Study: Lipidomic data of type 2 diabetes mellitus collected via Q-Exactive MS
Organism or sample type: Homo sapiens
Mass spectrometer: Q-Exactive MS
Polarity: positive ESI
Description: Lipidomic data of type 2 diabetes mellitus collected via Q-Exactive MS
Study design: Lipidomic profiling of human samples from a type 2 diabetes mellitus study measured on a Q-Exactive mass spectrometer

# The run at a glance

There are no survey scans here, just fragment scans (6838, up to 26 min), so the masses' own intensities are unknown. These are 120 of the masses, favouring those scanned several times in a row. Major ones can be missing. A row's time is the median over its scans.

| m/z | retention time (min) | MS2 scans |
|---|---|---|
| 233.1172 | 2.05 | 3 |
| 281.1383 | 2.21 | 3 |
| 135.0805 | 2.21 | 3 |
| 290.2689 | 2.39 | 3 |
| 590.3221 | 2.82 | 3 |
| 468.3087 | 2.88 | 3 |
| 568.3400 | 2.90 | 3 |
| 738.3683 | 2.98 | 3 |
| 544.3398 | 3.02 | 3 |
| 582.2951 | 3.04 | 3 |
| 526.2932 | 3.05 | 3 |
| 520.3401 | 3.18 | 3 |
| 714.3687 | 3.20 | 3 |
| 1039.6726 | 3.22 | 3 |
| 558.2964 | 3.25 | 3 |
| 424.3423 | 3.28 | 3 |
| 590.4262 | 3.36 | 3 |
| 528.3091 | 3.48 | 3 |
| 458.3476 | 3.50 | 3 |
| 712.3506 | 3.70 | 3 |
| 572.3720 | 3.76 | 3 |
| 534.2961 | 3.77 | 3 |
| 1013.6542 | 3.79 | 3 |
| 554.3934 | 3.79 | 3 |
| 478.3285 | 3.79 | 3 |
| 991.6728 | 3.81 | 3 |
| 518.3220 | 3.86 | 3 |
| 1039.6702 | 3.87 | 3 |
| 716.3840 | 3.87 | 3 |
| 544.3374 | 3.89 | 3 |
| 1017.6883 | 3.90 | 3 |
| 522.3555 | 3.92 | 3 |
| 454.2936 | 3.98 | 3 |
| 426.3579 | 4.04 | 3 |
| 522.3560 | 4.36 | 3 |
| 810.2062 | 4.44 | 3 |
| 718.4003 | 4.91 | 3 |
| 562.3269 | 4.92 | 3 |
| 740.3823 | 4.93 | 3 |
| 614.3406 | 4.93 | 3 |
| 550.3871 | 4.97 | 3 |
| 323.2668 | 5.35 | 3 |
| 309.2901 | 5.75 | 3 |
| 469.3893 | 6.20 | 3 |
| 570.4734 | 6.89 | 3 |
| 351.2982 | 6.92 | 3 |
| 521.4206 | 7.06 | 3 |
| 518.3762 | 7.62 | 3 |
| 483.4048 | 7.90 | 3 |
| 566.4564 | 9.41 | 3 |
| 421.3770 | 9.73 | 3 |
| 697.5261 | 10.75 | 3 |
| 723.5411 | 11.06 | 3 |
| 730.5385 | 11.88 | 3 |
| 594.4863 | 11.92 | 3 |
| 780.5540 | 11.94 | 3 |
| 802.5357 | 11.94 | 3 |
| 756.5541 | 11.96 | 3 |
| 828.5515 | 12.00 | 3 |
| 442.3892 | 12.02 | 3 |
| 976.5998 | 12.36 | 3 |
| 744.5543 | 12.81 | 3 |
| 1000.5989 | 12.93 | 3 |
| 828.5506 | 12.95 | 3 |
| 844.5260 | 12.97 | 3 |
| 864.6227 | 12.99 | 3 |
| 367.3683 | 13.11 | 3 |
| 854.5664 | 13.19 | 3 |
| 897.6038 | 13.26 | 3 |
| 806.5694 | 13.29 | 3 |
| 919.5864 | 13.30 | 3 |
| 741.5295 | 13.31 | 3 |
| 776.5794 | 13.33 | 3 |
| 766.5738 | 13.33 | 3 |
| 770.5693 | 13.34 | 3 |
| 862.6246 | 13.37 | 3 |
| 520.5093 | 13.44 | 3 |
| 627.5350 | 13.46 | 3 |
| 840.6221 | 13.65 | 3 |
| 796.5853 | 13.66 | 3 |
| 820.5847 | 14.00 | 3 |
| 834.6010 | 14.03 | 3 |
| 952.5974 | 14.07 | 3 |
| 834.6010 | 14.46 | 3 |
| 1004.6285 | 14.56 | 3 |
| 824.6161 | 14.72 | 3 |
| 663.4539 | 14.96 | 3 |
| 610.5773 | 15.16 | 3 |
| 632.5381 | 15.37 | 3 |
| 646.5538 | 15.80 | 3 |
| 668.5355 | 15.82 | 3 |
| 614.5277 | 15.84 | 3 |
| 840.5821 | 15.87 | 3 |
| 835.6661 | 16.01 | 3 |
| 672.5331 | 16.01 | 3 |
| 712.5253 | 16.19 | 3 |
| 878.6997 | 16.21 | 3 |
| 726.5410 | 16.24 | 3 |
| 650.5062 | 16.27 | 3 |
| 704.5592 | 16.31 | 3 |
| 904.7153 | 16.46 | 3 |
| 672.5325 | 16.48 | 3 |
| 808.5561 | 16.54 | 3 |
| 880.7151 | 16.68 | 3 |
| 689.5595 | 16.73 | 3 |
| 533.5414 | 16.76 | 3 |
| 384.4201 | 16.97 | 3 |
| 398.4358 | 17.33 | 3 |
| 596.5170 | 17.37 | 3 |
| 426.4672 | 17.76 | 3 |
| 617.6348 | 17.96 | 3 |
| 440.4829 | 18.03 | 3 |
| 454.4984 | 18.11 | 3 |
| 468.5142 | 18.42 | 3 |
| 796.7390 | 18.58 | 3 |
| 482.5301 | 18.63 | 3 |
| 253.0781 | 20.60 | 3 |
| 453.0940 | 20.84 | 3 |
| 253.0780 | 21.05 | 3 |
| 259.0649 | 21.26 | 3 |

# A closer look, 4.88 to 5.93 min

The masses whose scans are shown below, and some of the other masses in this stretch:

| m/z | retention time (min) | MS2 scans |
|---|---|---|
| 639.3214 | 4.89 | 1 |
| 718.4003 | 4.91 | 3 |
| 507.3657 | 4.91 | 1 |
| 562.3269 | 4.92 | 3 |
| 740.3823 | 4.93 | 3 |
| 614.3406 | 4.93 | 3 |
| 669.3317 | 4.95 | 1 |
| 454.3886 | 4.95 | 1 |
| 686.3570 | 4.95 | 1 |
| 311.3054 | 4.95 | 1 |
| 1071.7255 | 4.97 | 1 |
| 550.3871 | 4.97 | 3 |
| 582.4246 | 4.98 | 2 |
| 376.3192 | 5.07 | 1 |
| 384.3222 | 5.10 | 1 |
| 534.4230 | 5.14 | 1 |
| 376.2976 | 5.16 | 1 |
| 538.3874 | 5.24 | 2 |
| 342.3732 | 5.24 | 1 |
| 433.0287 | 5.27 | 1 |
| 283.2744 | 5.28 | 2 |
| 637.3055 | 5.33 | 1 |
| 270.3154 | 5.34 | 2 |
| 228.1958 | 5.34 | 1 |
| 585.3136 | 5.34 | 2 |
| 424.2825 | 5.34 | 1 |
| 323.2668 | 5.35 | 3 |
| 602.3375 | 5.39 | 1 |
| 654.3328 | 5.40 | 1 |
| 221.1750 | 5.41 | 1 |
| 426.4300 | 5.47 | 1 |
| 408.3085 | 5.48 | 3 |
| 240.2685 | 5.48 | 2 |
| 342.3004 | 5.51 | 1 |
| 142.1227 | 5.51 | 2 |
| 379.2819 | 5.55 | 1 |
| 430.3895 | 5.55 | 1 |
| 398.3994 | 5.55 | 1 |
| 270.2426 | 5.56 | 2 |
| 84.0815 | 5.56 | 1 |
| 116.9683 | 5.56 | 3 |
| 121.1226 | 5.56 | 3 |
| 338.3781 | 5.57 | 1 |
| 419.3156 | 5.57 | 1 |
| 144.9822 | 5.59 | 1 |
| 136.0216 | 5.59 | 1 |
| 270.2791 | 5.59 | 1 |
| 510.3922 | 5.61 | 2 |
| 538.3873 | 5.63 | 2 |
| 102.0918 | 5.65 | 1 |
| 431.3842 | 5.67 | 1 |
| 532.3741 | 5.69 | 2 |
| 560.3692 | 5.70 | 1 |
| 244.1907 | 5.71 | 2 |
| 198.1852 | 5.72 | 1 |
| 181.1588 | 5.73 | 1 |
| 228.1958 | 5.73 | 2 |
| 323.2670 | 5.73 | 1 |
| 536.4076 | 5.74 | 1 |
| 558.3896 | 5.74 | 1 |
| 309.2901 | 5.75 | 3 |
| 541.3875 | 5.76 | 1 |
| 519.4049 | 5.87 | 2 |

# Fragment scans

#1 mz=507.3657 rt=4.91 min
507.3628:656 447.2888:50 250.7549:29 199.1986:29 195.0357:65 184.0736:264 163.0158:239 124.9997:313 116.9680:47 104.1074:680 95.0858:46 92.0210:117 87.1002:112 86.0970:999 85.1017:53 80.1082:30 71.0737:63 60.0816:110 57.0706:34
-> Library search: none. Formula: undetermined. Fragments with one fitting formula: 104.1074 C5H14NO+, 86.0970 C5H12N+, 85.1017 C6H13+. Often a marker: 104.1074 (choline); isomers are possible.

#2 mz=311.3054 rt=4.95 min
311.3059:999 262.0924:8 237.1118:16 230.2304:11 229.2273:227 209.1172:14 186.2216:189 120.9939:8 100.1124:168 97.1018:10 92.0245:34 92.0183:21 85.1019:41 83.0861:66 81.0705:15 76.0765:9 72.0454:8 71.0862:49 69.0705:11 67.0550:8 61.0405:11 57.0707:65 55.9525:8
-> [M+H]+ of C19H38N2O; probably 1-cyclohexyl-3-dodecylurea, CCCCCCCCCCCCNC(=O)NC1CCCCC1 or a near isomer. Estimated probability 0.79. Class: Organic carbonic acids and derivatives.
Fragment ions:
- 57.0707 C4H9+
- 69.0705 C5H9+
- 71.0862 C5H11+
- 81.0705 C6H9+
- 83.0861 C6H11+
- 85.1019 C6H13+
- 97.1018 C7H13+
- 100.1124 C6H14N+
- 186.2216 C12H28N+
- 311.3059 C19H39N2O+ (precursor)

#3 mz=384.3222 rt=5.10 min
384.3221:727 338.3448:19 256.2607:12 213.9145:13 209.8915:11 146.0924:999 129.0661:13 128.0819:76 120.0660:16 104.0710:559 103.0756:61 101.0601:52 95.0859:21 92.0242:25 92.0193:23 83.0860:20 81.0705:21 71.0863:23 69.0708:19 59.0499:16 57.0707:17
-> C21H42N3O3+; most likely C21H41N3O3 as [M+H]+. No structure assigned. Estimated probability 0.90. Class: Carboxylic acids and derivatives.
Chance of each structure for C21H41N3O3 [M+H]+:
- 0.15 CCCCCCCCCCCCCCCC(=O)NC(=N)N(C)CC(=O)OC (in silico)
- 0.85 none of these
Fragment ions:
- 101.0601 C5H9O2+
- 103.0756 C5H11O2+
- 104.0710 C4H10NO2+
- 128.0819 C5H10N3O+
- 146.0924 C5H12N3O2+
- 384.3221 C21H42N3O3+ (precursor)

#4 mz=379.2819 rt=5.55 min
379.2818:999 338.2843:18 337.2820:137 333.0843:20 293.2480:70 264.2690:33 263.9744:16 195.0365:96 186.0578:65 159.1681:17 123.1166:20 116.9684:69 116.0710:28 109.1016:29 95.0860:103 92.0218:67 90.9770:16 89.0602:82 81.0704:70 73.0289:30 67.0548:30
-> Composition C21H40NaO4+; not identified further. This ion alone may not settle the call.

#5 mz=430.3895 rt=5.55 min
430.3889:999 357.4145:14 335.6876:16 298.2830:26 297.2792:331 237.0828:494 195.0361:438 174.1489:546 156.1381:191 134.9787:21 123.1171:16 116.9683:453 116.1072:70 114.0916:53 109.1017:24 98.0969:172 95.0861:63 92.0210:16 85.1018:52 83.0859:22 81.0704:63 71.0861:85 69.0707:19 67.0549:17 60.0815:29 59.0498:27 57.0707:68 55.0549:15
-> C25H52NO4+; most likely C25H51NO4 as [M+H]+. No structure assigned. Estimated probability 0.81. Class: Fatty Acyls.
Chance of each structure for C25H51NO4 [M+H]+:
- 0.17 CCCCCCCCCCCCCCCC(=O)OC(C)CN(CC(C)O)CC(C)O (in silico)
- 0.83 none of these
Fragment ions:
- 57.0707 C4H9+
- 59.0498 C3H7O+
- 60.0815 C3H10N+
- 71.0861 C5H11+
- 81.0704 C6H9+
- 83.0859 C6H11+
- 85.1018 C6H13+
- 95.0861 C7H11+
- 98.0969 C6H12N+
- 109.1017 C8H13+
- 114.0916 C6H12NO+
- 116.1072 C6H14NO+
- 156.1381 C9H18NO+
- 174.1489 C9H20NO2+
- 297.2792 C19H37O2+
- 430.3889 C25H52NO4+ (precursor)

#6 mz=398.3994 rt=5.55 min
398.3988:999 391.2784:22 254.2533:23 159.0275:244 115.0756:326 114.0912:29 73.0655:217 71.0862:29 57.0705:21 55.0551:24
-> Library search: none. Formula: undetermined. Fragments with one fitting formula: 115.0756 C6H11O2+, 73.0655 C4H9O+, 71.0862 C5H11+, 57.0705 C4H9+.

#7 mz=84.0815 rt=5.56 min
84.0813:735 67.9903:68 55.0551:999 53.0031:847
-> Best ion formula, uncertain: C5H10N+. Estimated probability 0.85.
Fragment ions:
- 55.0551 C4H7+
- 84.0813 C5H10N+ (precursor)

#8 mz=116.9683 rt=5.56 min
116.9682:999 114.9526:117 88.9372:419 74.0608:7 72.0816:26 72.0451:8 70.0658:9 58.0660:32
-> Likely inorganic or metal-containing ion. Estimated probability 0.80.

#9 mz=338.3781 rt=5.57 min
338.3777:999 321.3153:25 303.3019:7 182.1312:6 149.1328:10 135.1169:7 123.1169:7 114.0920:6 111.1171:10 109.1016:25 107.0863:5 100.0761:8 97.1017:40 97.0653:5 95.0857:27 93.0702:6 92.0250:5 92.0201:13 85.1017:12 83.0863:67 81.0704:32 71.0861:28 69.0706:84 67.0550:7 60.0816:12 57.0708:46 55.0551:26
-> C23H48N+; most likely C23H47N as [M+H]+. No structure assigned. Estimated probability 0.82.
Fragment ions:
- 55.0551 C4H7+
- 57.0708 C4H9+
- 60.0816 C3H10N+
- 67.0550 C5H7+
- 69.0706 C5H9+
- 71.0861 C5H11+
- 81.0704 C6H9+
- 83.0863 C6H11+
- 85.1017 C6H13+
- 95.0857 C7H11+
- 97.1017 C7H13+
- 109.1016 C8H13+
- 111.1171 C8H15+
- 123.1169 C9H15+
- 338.3777 C23H48N+ (precursor)

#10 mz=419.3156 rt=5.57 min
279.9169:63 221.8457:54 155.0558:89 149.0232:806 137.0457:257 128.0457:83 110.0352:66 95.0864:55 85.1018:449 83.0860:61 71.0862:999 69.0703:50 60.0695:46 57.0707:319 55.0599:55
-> C26H43O4+; most likely C26H42O4 as [M+H]+. No structure assigned. Estimated probability 0.95. Class: Benzene and substituted derivatives.
Fragment ions:
- 57.0707 C4H9+
- 69.0703 C5H9+
- 71.0862 C5H11+
- 83.0860 C6H11+
- 85.1018 C6H13+
- 95.0864 C7H11+
- 149.0232 C8H5O3+

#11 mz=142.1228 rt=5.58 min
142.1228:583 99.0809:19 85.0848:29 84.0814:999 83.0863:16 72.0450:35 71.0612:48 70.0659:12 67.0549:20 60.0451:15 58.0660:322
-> C8H16NO+; most likely C8H15NO as [M+H]+. No structure assigned. Estimated probability 0.72.
Fragment ions:
- 58.0660 C3H8N+
- 84.0814 C5H10N+
- 142.1228 C8H16NO+ (precursor)

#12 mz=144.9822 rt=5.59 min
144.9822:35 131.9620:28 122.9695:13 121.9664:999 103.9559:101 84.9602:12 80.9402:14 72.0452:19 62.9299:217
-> Likely inorganic or metal-containing ion. Estimated probability 0.80.

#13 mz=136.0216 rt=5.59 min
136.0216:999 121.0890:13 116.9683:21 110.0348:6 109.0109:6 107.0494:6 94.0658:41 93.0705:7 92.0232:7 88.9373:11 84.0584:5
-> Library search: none. Formula: undetermined. Precursor loses HCN to 109.0109.

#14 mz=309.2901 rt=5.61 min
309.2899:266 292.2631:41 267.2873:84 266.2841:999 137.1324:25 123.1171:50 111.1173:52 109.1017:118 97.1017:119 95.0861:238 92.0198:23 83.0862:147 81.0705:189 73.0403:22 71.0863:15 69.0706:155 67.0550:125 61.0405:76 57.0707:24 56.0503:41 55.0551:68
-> Composition C19H37N2O+; not identified further. Estimated probability 0.95. Class: Carboximidic acids and derivatives.
Fragment ions:
- 55.0551 C4H7+
- 56.0503 C3H6N+
- 67.0550 C5H7+
- 69.0706 C5H9+
- 81.0705 C6H9+
- 83.0862 C6H11+
- 95.0861 C7H11+
- 97.1017 C7H13+
- 109.1017 C8H13+
- 111.1173 C8H15+
- 123.1171 C9H15+
- 309.2899 C19H37N2O+ (precursor)

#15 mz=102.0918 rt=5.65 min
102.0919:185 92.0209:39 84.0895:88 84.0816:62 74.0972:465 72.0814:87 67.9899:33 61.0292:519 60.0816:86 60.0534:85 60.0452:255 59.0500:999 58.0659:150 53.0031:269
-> Best ion formula, uncertain: C5H12NO+. Estimated probability 0.90.
Fragment ions:
- 58.0659 C3H8N+
- 59.0500 C3H7O+
- 60.0452 C2H6NO+
- 60.0816 C3H10N+
- 72.0814 C4H10N+
- 74.0972 C4H12N+
- 84.0816 C5H10N+
- 102.0919 C5H12NO+ (precursor)

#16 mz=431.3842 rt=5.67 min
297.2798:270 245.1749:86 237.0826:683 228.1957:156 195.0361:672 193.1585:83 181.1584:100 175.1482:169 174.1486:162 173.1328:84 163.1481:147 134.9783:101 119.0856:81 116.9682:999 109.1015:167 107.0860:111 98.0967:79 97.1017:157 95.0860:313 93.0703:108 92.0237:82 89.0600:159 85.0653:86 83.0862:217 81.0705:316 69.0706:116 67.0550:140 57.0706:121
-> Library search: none. Formula: undetermined. Fragments with one fitting formula: 173.1328 C13H17+, 119.0856 C9H11+, 109.1015 C8H13+, 107.0860 C8H11+, 98.0967 C6H12N+, 97.1017 C7H13+, 95.0860 C7H11+, 93.0703 C7H9+, 89.0600 C4H9O2+, 85.0653 C5H9O+, 83.0862 C6H11+, 81.0705 C6H9+, 69.0706 C5H9+, 67.0550 C5H7+. Often a marker: 89.0600 (polyethylene glycol unit); isomers are possible.

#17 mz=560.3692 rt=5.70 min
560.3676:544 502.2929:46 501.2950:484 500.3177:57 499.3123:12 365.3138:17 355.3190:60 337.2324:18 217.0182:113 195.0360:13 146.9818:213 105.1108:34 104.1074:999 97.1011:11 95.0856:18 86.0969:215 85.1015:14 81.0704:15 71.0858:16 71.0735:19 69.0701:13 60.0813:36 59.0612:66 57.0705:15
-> Likely the lipid LPC 19:0 (C27H56NO7P, [M+Na]+). Estimated probability 0.89.
Fragment ions:
- 86.0969 C5H12N+
- 104.1074 C5H14NO+
- 146.9818 C2H5NaO4P+
- 502.2929 C23H46NNaO7P+
- 560.3676 C27H56NNaO7P+ (precursor)

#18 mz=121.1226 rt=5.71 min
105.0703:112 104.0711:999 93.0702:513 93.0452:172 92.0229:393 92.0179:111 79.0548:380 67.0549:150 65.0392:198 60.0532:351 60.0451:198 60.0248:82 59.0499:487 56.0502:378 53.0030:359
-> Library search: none. Formula: undetermined.

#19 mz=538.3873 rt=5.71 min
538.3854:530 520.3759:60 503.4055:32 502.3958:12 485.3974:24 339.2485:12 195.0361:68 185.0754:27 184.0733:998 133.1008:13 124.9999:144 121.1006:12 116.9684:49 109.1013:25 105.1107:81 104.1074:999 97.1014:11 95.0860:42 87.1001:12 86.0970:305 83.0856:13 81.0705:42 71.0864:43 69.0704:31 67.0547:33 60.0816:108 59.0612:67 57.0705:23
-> Comes out with scan 17, and the two masses fit one molecule, C27H56NO7P, as [M+Na]+ there and [M+H]+ here. Level 3: LPC 19:0 | C27H56NO7P | [M+H]+.
Fragment ions:
- 60.0816 C3H10N+
- 71.0864 C5H11+
- 81.0705 C6H9+
- 86.0970 C5H12N+
- 95.0860 C7H11+
- 104.1074 C5H14NO+
- 124.9999 C2H6O4P+
- 184.0733 C5H15NO4P+
- 538.3854 C27H57NO7P+ (precursor)

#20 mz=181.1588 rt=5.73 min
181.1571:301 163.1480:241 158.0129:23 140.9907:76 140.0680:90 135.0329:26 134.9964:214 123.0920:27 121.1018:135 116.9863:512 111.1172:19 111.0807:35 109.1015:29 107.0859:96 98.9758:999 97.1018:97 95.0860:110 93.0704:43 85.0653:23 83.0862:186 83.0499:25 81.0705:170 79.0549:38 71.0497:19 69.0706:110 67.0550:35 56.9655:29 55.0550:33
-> Composition C12H21O+; not identified further. Some main peaks are unassigned, so the spectrum may be mixed.

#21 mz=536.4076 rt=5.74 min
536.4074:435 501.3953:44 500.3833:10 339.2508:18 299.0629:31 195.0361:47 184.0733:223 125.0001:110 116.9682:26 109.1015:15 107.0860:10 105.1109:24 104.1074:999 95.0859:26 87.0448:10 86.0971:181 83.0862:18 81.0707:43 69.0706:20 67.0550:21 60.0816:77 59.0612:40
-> Likely the lipid LPC O-20:1 (C28H58NO6P, [M+H]+). Estimated probability 0.85.
Fragment ions:
- 60.0816 C3H10N+
- 81.0707 C6H9+
- 86.0971 C5H12N+
- 104.1074 C5H14NO+
- 125.0001 C2H6O4P+
- 184.0733 C5H15NO4P+
- 536.4074 C28H59NO6P+ (precursor)

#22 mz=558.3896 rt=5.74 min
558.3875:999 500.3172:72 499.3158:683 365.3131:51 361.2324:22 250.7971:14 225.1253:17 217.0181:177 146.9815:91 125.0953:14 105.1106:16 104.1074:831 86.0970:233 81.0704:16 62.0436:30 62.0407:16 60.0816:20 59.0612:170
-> Comes out with scan 21, and together they fit one molecule, C28H58NO6P, as [M+H]+ there and [M+Na]+ here. Going by this scan only: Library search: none. Formula: undetermined. Fragments with one fitting formula: 104.1074 C5H14NO+, 86.0970 C5H12N+. Often a marker: 104.1074 (choline), 86.0970 (leucine or isoleucine immonium); isomers are possible.

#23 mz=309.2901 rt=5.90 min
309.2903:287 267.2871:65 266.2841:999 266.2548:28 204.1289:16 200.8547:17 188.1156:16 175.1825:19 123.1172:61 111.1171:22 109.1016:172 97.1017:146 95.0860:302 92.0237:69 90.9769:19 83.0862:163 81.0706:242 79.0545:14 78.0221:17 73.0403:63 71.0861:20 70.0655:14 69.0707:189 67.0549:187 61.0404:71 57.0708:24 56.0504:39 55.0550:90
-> Composition C19H37N2O+; not identified further. Estimated probability 0.95. Class: Carboximidic acids and derivatives.
Fragment ions:
- 55.0550 C4H7+
- 67.0549 C5H7+
- 69.0707 C5H9+
- 73.0403 C2H5N2O+
- 81.0706 C6H9+
- 83.0862 C6H11+
- 95.0860 C7H11+
- 97.1017 C7H13+
- 109.1016 C8H13+
- 123.1172 C9H15+
- 309.2903 C19H37N2O+ (precursor)

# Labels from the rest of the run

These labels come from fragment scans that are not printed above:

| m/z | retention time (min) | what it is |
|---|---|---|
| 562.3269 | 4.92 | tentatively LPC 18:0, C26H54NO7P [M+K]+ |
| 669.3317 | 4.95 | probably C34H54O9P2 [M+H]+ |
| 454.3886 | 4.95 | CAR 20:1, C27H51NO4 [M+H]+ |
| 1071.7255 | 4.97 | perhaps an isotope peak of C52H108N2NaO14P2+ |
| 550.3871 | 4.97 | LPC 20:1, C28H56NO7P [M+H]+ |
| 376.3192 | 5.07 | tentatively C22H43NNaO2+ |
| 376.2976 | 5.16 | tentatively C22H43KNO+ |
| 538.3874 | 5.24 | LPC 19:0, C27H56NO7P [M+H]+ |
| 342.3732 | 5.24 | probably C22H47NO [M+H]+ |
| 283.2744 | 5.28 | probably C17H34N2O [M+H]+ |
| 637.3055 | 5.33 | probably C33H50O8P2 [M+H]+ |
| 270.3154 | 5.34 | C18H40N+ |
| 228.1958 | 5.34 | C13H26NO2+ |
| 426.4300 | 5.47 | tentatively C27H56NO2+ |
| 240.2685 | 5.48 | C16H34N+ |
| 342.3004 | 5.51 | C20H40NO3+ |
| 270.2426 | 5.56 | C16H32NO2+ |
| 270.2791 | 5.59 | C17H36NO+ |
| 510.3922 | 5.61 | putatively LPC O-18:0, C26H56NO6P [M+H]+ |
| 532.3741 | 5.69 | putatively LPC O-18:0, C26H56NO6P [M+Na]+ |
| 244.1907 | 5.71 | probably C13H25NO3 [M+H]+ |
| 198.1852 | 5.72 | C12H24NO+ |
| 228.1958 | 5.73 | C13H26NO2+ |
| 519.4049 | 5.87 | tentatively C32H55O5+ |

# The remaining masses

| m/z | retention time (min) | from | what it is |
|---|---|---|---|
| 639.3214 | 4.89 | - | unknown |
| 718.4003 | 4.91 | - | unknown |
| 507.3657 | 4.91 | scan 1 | unknown |
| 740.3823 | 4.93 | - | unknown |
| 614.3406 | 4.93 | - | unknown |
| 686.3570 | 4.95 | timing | probably [M+NH4]+ of the molecule that gives 669.3317 (C34H54O9P2) |
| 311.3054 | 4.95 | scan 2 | likely 1-cyclohexyl-3-dodecylurea or an isomer, C19H38N2O [M+H]+, usually a lab contaminant |
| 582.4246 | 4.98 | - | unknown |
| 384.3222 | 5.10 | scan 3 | probably C21H41N3O3 [M+H]+ |
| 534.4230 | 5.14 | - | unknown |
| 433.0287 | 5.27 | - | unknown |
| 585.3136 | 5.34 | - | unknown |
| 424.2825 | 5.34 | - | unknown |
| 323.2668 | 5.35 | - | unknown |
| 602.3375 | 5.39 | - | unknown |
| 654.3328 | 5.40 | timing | probably [M+NH4]+ of the molecule that gives 637.3055 (C33H50O8P2) |
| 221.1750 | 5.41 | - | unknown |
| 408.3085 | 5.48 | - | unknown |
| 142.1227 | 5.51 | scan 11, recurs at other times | probably C8H15NO [M+H]+ (perhaps background, or a peak's tail) |
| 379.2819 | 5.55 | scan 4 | probably C21H40NaO4+ |
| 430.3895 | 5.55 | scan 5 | probably C25H51NO4 [M+H]+ |
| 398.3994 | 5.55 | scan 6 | unknown |
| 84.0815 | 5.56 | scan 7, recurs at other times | tentatively C5H10N+ (perhaps background, or a peak's tail) |
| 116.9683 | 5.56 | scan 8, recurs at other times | probably an inorganic or metal-containing ion (perhaps background, or a peak's tail) |
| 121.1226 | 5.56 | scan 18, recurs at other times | unknown (perhaps background, or a peak's tail) |
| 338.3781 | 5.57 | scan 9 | probably C23H47N [M+H]+ |
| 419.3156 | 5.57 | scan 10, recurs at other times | probably C26H42O4 [M+H]+ (perhaps background, or a peak's tail) |
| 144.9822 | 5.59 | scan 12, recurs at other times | probably an inorganic or metal-containing ion (perhaps background, or a peak's tail) |
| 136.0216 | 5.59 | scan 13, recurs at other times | unknown (perhaps background, or a peak's tail) |
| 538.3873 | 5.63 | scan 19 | LPC 19:0, C27H56NO7P [M+H]+ |
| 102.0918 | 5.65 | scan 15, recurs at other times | tentatively C5H12NO+ (perhaps background, or a peak's tail) |
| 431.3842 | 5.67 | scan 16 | unknown |
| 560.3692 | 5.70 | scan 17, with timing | probably [M+Na]+ of the molecule that gives 538.3873 (LPC 19:0) |
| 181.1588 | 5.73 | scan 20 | probably C12H21O+ (the spectrum may be mixed) |
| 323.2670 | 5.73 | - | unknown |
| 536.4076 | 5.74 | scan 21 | likely LPC O-20:1, C28H58NO6P [M+H]+ |
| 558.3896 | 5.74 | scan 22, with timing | probably [M+Na]+ of the molecule that gives 536.4076 (likely LPC O-20:1) |
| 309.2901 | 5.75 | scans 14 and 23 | C19H37N2O+ |
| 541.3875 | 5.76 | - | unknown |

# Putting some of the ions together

- At 4.95 min, 2 masses probably come from one molecule, C34H54O9P2: 669.3317 [M+H]+ and 686.3570 [M+NH4]+.
- At 5.33 min, 2 masses probably come from one molecule, C33H50O8P2: 637.3055 [M+H]+ and 654.3328 [M+NH4]+.
- At 5.63 min, 2 masses probably come from one molecule, LPC 19:0 (C27H56NO7P): 538.3873 [M+H]+ and 560.3692 [M+Na]+.
- At 5.74 min, 2 masses probably come from one molecule, likely LPC O-20:1 (C28H58NO6P): 536.4076 [M+H]+ and 558.3896 [M+Na]+.